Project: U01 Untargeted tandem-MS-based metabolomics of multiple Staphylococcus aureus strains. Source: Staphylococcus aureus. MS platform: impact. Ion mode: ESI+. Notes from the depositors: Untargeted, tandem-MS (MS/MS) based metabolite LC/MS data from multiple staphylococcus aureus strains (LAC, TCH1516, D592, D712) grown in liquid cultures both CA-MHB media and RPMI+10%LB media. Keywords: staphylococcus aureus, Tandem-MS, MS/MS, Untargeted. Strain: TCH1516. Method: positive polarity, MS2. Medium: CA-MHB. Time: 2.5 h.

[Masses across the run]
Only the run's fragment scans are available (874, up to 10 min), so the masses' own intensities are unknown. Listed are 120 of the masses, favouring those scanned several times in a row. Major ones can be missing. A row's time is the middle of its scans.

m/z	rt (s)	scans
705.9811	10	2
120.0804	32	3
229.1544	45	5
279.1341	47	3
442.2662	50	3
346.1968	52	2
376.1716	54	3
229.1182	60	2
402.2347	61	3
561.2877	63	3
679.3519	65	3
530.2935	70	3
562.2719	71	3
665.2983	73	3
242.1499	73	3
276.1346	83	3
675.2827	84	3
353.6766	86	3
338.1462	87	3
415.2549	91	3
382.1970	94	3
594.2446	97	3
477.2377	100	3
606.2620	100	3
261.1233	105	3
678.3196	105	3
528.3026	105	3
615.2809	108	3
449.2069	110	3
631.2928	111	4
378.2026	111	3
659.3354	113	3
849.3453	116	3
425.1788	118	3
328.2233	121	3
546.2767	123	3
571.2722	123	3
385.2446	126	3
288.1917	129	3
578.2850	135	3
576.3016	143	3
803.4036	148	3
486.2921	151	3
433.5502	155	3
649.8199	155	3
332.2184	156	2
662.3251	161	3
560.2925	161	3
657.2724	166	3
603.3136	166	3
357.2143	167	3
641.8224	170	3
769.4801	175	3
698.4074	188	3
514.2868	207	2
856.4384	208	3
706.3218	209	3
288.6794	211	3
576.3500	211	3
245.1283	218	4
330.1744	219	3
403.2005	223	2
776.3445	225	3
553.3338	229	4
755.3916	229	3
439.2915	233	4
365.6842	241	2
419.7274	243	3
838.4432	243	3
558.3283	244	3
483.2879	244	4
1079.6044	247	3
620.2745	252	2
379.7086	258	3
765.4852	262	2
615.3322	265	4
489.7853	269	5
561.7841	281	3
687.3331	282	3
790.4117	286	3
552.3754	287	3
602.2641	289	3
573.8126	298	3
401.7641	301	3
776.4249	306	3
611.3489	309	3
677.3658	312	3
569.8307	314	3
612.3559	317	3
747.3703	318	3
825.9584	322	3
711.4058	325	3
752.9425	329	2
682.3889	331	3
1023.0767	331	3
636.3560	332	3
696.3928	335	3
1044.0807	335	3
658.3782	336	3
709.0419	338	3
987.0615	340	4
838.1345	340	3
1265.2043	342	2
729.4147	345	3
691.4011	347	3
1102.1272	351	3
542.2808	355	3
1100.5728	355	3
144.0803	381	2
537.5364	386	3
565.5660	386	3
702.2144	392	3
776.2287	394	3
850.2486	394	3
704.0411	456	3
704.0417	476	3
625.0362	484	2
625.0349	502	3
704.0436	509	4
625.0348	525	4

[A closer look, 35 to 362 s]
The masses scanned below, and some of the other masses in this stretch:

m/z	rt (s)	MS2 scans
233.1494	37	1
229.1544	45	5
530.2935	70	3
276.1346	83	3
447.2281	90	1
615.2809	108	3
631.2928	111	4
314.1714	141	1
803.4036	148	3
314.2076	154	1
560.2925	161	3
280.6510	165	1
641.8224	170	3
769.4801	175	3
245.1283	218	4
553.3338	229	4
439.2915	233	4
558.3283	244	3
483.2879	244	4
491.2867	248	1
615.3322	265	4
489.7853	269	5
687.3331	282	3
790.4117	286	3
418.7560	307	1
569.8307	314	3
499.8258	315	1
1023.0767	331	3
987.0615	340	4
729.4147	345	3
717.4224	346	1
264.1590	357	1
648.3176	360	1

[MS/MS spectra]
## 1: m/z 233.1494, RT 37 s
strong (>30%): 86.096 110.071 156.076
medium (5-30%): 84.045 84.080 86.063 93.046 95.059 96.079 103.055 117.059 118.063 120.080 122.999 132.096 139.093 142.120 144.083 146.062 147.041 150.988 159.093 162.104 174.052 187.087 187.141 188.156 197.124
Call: Tentative composition C10H21N2O4+. (p = 0.61). Class: Carboxylic acids and derivatives.
Fragment ions:
- 84.045: C4H6NO+
- 84.080: C5H10N+
- 86.096: C5H12N+
- 95.059: C5H7N2+
- 96.079: C6H10N+
- 118.063: C8H8N+
- 120.080: C8H10N+

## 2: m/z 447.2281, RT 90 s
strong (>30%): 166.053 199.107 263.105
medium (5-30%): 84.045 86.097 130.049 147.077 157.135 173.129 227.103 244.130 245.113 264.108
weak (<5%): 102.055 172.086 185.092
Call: Probably not a sample metabolite as such: magnesium adduct ion, MgC15H36N4O8Na+. (p = 0.65)

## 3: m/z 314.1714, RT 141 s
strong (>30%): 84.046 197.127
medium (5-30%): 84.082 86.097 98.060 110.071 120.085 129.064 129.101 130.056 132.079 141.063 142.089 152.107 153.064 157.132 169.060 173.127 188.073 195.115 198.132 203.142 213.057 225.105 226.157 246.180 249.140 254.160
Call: By mass alone: 152.107 C9H14NO+, 86.097 C5H12N+. No formula scored well. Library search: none.

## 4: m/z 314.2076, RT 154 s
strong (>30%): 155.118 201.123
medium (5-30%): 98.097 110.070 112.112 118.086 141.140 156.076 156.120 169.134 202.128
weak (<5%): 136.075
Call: Likely formula C15H27N3O4 ([M+H]+, ion C15H28N3O4+). (p = 0.71).
Fragment ions:
- 98.097: C6H12N+
- 110.070: C5H8N3+
- 112.112: C7H14N+
- 118.086: C5H12NO2+
- 136.075: C8H10NO+
- 155.118: C8H15N2O+
- 156.076: C6H10N3O2+
- 201.123: C9H17N2O3+

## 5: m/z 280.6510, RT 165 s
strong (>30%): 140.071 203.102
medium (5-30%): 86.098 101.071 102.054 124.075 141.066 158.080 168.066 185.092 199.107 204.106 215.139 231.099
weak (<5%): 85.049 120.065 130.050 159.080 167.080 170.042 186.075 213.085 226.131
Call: No formula scored well. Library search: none.

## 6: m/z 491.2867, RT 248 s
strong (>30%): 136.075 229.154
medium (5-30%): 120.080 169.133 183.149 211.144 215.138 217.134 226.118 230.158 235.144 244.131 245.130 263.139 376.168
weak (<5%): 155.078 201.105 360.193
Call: Likely formula C25H38N4O6 ([M+H]+, ion C25H39N4O6+). (p = 0.91). Class: Carboxylic acids and derivatives. A better scan would help confirm this.
Chance of each structure for C25H38N4O6 [M+H]+:
- tyrosyl-l-valyl-l-prolyl-l-leucine, CC(C)CC(NC(=O)C1CCCN1C(=O)C(NC(=O)C(N)Cc1ccc(O)cc1)C(C)C)C(=O)O: 42%
- CCC(C)C(NC(=O)C1CCCN1C(=O)C(NC(=O)C(N)Cc1ccc(O)cc1)C(C)C)C(=O)O (in silico): 8%
- not listed: 50%
Fragment ions:
- 120.080: C8H10N+
- 136.075: C8H10NO+
- 169.133: C9H17N2O+
- 183.149: C10H19N2O+
- 211.144: C11H19N2O2+
- 215.138: C10H19N2O3+
- 226.118: C10H16N3O3+
- 229.154: C11H21N2O3+
- 235.144: C13H19N2O2+
- 245.130: C19H17+
- 263.139: C14H19N2O3+
- 360.193: C24H26NO2+

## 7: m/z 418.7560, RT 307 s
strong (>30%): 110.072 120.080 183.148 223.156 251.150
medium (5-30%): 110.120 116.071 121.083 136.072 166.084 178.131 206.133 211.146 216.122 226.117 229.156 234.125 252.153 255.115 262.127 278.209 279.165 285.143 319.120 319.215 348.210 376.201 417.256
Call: By mass alone: 120.080 C8H10N+, 116.071 C5H10NO2+. Possible markers: 120.080 (phenylalanine immonium). No formula scored well. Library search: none.

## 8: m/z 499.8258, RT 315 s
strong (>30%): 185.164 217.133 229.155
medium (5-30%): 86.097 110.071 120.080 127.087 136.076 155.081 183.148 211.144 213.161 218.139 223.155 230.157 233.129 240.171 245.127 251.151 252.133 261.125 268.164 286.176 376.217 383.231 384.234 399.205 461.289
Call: By mass alone: 136.076 C8H10NO+, 127.087 C6H11N2O+, 120.080 C8H10N+. Possible markers: 136.076 (tyrosine immonium). No formula scored well. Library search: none.

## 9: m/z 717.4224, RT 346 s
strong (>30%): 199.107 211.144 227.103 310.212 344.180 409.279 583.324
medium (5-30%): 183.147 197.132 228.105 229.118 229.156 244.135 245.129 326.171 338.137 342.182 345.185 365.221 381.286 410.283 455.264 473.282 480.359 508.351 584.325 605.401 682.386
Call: No formula scored well. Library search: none.

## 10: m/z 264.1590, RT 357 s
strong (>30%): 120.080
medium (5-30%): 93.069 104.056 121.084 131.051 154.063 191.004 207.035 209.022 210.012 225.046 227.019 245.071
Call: Tentatively 2-(4-methylpentanoylamino)-3-phenylpropanoic acid, CC(C)CCC(=O)NC(Cc1ccccc1)C(=O)O or a related isomer (C15H21NO3, [M+H]+). A better scan would help confirm this. (p = 0.52).
Fragment ions:
- 93.069: C7H9+
- 120.080: C8H10N+

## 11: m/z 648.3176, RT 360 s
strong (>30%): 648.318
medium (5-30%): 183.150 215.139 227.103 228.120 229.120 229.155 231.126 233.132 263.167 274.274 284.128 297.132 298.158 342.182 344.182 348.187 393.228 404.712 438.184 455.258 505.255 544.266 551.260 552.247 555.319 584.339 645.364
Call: No formula scored well. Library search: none.

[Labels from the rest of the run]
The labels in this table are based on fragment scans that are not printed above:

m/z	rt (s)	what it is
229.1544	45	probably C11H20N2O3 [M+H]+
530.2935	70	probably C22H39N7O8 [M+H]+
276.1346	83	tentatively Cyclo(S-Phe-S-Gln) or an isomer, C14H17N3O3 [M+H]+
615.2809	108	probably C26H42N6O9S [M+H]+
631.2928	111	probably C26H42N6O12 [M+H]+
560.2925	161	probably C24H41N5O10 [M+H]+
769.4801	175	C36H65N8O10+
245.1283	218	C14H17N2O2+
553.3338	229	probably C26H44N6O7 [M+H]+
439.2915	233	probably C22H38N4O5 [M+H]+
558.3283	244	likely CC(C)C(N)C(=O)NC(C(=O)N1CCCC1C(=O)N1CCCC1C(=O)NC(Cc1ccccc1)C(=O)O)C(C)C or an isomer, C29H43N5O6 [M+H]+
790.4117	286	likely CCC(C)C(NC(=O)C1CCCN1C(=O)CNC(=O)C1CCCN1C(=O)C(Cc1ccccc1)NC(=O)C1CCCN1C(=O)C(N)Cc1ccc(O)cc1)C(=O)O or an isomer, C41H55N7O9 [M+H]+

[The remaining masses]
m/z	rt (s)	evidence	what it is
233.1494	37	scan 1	tentatively C10H21N2O4+
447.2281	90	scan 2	probably a magnesium adduct ion
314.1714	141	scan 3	no label
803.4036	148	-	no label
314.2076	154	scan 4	probably C15H27N3O4 [M+H]+
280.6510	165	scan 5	no label
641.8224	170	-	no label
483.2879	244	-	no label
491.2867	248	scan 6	probably C25H38N4O6 [M+H]+
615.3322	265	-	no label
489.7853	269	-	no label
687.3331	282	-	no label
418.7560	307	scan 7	no label
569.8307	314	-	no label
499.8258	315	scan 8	no label
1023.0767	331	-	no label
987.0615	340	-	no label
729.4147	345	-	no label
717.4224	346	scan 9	no label
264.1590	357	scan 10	tentatively 2-(4-methylpentanoylamino)-3-phenylpropanoic acid or an isomer, C15H21NO3 [M+H]+
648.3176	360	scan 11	no label